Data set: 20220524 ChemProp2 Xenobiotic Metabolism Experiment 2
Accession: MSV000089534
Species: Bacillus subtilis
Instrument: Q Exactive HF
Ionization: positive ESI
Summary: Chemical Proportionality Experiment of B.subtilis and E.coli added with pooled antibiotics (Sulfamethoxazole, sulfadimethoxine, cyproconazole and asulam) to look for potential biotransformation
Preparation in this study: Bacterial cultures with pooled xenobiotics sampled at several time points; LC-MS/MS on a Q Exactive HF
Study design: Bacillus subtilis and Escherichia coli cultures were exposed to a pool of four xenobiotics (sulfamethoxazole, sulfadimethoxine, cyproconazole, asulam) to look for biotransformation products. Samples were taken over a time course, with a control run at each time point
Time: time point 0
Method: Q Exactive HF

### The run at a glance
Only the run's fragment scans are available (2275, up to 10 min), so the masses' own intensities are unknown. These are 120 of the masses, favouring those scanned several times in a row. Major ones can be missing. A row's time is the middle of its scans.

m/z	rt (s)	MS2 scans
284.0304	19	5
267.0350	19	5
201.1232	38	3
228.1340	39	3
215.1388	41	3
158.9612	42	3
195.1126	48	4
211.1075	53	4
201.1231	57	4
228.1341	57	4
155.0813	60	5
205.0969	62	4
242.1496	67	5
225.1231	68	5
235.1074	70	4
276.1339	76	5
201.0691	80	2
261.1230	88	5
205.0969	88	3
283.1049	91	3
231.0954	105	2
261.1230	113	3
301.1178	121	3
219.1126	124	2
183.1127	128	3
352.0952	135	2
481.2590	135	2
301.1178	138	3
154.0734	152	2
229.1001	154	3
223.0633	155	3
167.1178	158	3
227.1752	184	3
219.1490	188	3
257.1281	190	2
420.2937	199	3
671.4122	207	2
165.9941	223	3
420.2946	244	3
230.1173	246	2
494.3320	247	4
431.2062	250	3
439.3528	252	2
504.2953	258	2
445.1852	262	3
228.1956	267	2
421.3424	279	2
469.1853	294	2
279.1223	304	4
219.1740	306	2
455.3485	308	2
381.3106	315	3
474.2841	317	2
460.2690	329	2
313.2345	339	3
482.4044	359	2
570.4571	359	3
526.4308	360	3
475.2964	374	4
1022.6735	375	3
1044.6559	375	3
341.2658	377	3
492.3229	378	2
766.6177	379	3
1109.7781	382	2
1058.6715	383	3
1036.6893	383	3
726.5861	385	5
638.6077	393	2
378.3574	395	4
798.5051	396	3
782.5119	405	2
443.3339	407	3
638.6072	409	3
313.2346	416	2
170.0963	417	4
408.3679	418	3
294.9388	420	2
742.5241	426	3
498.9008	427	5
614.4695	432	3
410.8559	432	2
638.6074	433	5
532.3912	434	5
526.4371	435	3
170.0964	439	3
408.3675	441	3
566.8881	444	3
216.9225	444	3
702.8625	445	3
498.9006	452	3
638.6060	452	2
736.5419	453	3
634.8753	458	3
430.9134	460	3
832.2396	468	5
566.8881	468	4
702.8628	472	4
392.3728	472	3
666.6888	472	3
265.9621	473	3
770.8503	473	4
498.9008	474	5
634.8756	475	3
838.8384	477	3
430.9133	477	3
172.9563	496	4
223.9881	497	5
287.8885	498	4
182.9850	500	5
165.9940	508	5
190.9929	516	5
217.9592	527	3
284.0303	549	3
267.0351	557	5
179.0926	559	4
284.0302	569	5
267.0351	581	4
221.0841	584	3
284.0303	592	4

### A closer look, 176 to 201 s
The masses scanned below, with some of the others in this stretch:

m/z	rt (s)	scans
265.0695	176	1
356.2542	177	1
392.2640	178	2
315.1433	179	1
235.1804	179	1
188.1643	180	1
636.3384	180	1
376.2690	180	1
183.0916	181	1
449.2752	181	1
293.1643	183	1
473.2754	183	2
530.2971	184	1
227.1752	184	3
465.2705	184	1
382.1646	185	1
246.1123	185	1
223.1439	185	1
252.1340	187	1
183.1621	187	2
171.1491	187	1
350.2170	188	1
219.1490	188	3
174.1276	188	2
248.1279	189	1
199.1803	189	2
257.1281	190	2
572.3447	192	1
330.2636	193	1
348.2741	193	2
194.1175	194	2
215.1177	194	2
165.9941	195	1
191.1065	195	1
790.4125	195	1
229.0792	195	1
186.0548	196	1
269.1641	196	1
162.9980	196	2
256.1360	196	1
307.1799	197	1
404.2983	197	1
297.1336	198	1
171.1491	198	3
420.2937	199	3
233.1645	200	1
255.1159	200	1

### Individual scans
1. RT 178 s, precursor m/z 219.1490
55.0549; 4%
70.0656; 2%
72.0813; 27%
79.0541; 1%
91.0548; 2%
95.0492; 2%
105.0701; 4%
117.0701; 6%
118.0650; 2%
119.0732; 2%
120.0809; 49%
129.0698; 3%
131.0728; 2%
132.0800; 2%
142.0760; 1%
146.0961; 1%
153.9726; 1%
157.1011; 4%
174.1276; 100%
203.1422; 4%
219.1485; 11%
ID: Composition C13H19N2O+; not identified further. Class: Carboxylic acids and derivatives.
Annotated peaks: m/z 72.0813 C4H10N+; m/z 117.0701 C9H9+; m/z 120.0809 C8H10N+ (C5H9NO lost); m/z 174.1276 C12H16N+ (CH3NO lost); m/z 219.1485 C13H19N2O+ precursor
Structure candidates, most likely first: 3-benzyl-6,6-dimethylpiperazin-2-one, CC1(C)CNC(Cc2ccccc2)C(=O)N1 as [M+H]+ 15%; 2-[(2-hydroxy-2-phenylethyl)amino]-3-methylbutanamide, CC(C)C(NCC(O)c1ccccc1)C(N)=O as [M+H-H2O]+ 4%; something else 81%

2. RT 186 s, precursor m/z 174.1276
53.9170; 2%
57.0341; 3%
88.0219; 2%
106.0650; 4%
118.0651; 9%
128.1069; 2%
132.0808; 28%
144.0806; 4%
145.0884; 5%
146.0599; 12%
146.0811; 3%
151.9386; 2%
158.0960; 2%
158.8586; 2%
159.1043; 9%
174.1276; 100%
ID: Composition C12H16N+; not identified further. May be an in-source fragment.
Annotated peaks: m/z 106.0650 C7H8N+ (C5H8 lost); m/z 118.0651 C8H8N+ (C4H8 lost); m/z 132.0808 C9H10N+ (C3H6 lost); m/z 144.0806 C10H10N+ (C2H6 lost); m/z 145.0884 C10H11N+•; m/z 158.0960 C11H12N+ (CH4 lost); m/z 159.1043 C11H13N+•; m/z 174.1276 C12H16N+ precursor

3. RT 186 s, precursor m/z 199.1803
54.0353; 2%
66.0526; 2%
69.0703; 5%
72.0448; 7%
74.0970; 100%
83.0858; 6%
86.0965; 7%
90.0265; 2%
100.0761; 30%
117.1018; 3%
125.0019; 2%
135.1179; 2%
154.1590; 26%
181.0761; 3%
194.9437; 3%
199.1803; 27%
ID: Composition C11H23N2O+; not identified further. May be an in-source fragment.
Annotated peaks: m/z 69.0703 C5H9+; m/z 72.0448 C3H6NO+; m/z 74.0970 C4H12N+; m/z 83.0858 C6H11+; m/z 86.0965 C5H12N+; m/z 100.0761 C5H10NO+ (C6H13N lost); m/z 154.1590 C10H20N+ (CH3NO lost); m/z 199.1803 C11H23N2O+ precursor

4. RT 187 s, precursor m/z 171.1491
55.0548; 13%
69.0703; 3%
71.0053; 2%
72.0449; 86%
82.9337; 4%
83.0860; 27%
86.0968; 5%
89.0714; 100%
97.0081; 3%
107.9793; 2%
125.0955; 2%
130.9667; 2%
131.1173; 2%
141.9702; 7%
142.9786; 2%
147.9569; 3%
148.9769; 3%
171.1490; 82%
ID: Likely formula C9H18N2O ([M+H]+, ion C9H19N2O+).
Annotated peaks: m/z 55.0548 C4H7+; m/z 72.0449 C3H6NO+ (C6H13N lost); m/z 83.0860 C6H11+ (C3H8N2O lost); m/z 86.0968 C5H12N+ (C4H7NO lost); m/z 89.0714 C3H9N2O+ (C6H10 lost); m/z 171.1490 C9H19N2O+ precursor
Structure candidates for C9H18N2O [M+H]+, most likely first: 3-Cyclohexyl-1,1-dimethylurea, CN(C)C(=O)NC1CCCCC1 37%; something else 63%

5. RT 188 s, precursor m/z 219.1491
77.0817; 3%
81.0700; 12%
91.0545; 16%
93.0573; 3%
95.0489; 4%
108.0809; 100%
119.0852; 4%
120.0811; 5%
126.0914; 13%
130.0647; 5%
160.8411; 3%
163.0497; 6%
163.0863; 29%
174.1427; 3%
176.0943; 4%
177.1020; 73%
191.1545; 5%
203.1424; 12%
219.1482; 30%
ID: Composition C13H19N2O+; not identified further.
Annotated peaks: m/z 81.0700 C6H9+; m/z 91.0545 C7H7+; m/z 108.0809 C7H10N+; m/z 120.0811 C8H10N+ (C5H9NO lost); m/z 126.0914 C7H12NO+ (C6H7N lost); m/z 130.0647 C9H8N+ (C4H11NO lost); m/z 163.0863 C9H11N2O+ (C4H8 lost); m/z 177.1020 C10H13N2O+ (C3H6 lost); m/z 191.1545 C12H19N2+ (CO lost); m/z 219.1482 C13H19N2O+ precursor

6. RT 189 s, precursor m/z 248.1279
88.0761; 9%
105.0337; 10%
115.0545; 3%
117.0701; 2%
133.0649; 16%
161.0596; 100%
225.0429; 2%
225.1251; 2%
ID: Composition C14H18NO3+; not identified further. Class: Organooxygen compounds.
Annotated peaks: m/z 88.0761 C4H10NO+; m/z 105.0337 C7H5O+; m/z 133.0649 C9H9O+; m/z 161.0596 C10H9O2+ (C4H9NO lost)

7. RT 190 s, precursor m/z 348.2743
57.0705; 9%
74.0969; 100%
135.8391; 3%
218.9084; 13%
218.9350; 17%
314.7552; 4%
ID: Ion formula probably C18H38NO5+. This scan alone may not settle the call.
Annotated peaks: m/z 57.0705 C4H9+; m/z 74.0969 C4H12N+

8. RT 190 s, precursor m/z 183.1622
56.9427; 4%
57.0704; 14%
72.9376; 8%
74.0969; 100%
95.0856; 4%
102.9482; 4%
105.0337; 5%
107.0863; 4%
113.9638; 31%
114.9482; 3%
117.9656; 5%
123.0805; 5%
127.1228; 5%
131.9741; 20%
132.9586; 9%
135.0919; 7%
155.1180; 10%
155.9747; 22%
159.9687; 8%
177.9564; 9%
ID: By mass alone: 127.1228 C7H15N2+, 74.0969 C4H12N+.

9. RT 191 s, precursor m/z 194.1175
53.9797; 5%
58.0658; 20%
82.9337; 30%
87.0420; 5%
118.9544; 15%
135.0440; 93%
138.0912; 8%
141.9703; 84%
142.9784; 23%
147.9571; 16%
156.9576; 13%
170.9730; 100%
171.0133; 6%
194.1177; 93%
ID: Composition C11H16NO2+; not identified further. This scan alone may not settle the call. Some main peaks are unassigned, so the spectrum may be mixed.

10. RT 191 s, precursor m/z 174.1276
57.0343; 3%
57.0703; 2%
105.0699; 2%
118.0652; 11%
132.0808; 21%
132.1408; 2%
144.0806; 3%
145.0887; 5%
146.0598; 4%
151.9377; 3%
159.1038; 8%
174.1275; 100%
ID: Composition C12H16N+; not identified further. May be an in-source fragment.
Annotated peaks: m/z 57.0703 C4H9+; m/z 105.0699 C8H9+ (C4H7N lost); m/z 118.0652 C8H8N+ (C4H8 lost); m/z 132.0808 C9H10N+ (C3H6 lost); m/z 144.0806 C10H10N+ (C2H6 lost); m/z 145.0887 C10H11N+•; m/z 159.1038 C11H13N+•; m/z 174.1275 C12H16N+ precursor

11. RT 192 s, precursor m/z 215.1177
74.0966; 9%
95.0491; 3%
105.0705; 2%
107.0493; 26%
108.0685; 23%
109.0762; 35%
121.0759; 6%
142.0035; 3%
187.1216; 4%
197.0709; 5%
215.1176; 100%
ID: Likely formula C13H14N2O ([M+H]+, ion C13H15N2O+).
Annotated peaks: m/z 95.0491 C6H7O+; m/z 105.0705 C8H9+; m/z 107.0493 C7H7O+; m/z 108.0685 C6H8N2+•; m/z 109.0762 C6H9N2+; m/z 121.0759 C7H9N2+ (C6H6O lost); m/z 215.1176 C13H15N2O+ precursor
Structure candidates for C13H14N2O [M+H]+, most likely first: 2-[(4-aminoanilino)methyl]phenol, Nc1ccc(NCc2ccccc2O)cc1 21%; 4-[(4-aminoanilino)methyl]phenol, Nc1ccc(NCc2ccc(O)cc2)cc1 4%; something else 75%

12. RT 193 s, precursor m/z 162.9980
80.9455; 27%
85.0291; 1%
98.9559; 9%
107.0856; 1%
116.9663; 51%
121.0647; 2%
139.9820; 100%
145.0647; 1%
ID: Likely inorganic or metal-containing ion.

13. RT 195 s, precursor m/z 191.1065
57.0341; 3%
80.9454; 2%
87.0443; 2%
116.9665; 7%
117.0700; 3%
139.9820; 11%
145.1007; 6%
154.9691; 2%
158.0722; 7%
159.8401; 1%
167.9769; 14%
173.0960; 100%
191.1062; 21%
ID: Composition C12H15O2+; not identified further.
Annotated peaks: m/z 145.1007 C11H13+ (CH2O2 lost); m/z 173.0960 C12H13O+ (H2O lost); m/z 191.1062 C12H15O2+ precursor
Structure candidates for C12H14O2 [M+H]+, most likely first: Ligustilide, CCCC=C1OC(=O)C2=C1CCC=C2 14%; something else 86%

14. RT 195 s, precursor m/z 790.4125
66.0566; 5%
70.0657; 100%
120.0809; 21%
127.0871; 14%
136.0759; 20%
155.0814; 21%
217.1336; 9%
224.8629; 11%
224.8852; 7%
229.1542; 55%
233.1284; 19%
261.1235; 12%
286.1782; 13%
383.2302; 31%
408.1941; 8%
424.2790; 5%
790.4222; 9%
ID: Tentatively CCC(C)C(NC(=O)C1CCCN1C(=O)CNC(=O)C1CCCN1C(=O)C(Cc1ccccc1)NC(=O)C1CCCN1C(=O)C(N)Cc1ccc(O)cc1)C(=O)O or a related isomer (C41H55N7O9, [M+H]+).
Annotated peaks: m/z 70.0657 C4H8N+; m/z 120.0809 C8H10N+; m/z 127.0871 C6H11N2O+; m/z 136.0759 C8H10NO+; m/z 155.0814 C7H11N2O2+; m/z 217.1336 C13H17N2O+; m/z 229.1542 C11H21N2O3+; m/z 233.1284 C13H17N2O2+; m/z 261.1235 C14H17N2O3+; m/z 286.1782 C14H20N7+; m/z 383.2302 C20H33NO6+•; m/z 408.1941 C24H22N7+; m/z 790.4222 C41H56N7O9+ precursor

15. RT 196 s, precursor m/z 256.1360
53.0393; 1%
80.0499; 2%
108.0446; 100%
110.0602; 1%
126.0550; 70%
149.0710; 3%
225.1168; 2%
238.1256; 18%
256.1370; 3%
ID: Formula C13H21NO2S ([M+H]+), rings plus double bonds: 4. No structure assigned.
Annotated peaks: m/z 108.0446 C6H6NO+; m/z 126.0550 C6H8NO2+; m/z 238.1256 C13H20NOS+ (H2O lost); m/z 256.1370 C13H22NO2S+ precursor

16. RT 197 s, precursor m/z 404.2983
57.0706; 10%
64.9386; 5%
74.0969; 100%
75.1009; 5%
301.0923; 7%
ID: Formula candidates: C25H42NOS+, score 0.48. By mass alone: 74.0969 C4H12N+.

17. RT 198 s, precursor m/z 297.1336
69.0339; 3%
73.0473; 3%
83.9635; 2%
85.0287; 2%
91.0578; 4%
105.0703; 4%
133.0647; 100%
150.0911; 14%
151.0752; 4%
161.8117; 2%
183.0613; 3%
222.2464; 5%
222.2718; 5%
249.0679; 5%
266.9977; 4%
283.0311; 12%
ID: Likely formula C15H20O6 ([M+H]+, ion C15H21O6+). Class: Benzene and substituted derivatives.
Annotated peaks: m/z 105.0703 C8H9+; m/z 133.0647 C9H9O+

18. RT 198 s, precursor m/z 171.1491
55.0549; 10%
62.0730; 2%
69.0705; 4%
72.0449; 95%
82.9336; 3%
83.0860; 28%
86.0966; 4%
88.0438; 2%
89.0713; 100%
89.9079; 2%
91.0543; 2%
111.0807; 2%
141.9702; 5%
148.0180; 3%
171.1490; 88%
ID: Likely formula C9H18N2O ([M+H]+, ion C9H19N2O+).
Annotated peaks: m/z 55.0549 C4H7+; m/z 72.0449 C3H6NO+ (C6H13N lost); m/z 83.0860 C6H11+ (C3H8N2O lost); m/z 86.0966 C5H12N+ (C4H7NO lost); m/z 89.0713 C3H9N2O+ (C6H10 lost); m/z 171.1490 C9H19N2O+ precursor
Structure candidates for C9H18N2O [M+H]+, most likely first: 3-Cyclohexyl-1,1-dimethylurea, CN(C)C(=O)NC1CCCCC1 28%; something else 72%

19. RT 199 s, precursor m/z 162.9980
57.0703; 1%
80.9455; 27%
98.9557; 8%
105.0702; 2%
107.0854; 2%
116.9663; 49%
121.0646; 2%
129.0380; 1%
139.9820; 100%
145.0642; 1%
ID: Likely inorganic or metal-containing ion.

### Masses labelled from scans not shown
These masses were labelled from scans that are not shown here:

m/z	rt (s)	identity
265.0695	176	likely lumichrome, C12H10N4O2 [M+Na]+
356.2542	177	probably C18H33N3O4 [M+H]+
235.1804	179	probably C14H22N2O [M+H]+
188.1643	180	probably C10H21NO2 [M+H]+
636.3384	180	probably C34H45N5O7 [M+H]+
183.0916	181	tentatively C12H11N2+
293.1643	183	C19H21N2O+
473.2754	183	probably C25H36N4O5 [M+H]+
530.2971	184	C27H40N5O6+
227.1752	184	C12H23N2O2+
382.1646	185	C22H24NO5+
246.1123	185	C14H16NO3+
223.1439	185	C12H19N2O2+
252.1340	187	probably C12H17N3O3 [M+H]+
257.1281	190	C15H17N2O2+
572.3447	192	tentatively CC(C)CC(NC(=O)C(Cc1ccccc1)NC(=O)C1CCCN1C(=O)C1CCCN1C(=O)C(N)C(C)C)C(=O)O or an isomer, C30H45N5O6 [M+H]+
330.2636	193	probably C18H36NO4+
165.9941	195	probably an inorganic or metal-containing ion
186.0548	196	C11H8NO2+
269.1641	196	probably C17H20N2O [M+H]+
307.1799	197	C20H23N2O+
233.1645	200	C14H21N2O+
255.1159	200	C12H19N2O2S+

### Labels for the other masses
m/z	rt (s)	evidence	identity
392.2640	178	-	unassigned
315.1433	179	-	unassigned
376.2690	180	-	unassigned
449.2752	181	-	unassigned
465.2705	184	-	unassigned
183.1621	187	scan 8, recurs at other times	unassigned (perhaps background, or a peak's tail)
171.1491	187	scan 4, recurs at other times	probably C9H18N2O [M+H]+ (perhaps background, or a peak's tail)
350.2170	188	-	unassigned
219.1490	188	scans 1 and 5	C13H19N2O+
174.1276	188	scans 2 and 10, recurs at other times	C12H16N+ (perhaps background, or a peak's tail)
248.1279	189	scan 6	C14H18NO3+
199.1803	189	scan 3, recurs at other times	C11H23N2O+ (perhaps background, or a peak's tail)
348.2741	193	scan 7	tentatively C18H38NO5+
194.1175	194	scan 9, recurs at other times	probably C11H16NO2+ (the spectrum may be mixed) (perhaps background, or a peak's tail)
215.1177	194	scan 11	probably C13H14N2O [M+H]+
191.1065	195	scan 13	C12H15O2+
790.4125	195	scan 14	tentatively CCC(C)C(NC(=O)C1CCCN1C(=O)CNC(=O)C1CCCN1C(=O)C(Cc1ccccc1)NC(=O)C1CCCN1C(=O)C(N)Cc1ccc(O)cc1)C(=O)O or an isomer, C41H55N7O9 [M+H]+
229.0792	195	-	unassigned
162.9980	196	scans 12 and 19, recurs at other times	probably an inorganic or metal-containing ion (perhaps background, or a peak's tail)
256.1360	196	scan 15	probably C13H21NO2S [M+H]+
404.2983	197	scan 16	unassigned
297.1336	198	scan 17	probably C15H20O6 [M+H]+
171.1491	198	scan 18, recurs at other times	probably C9H18N2O [M+H]+ (perhaps background, or a peak's tail)
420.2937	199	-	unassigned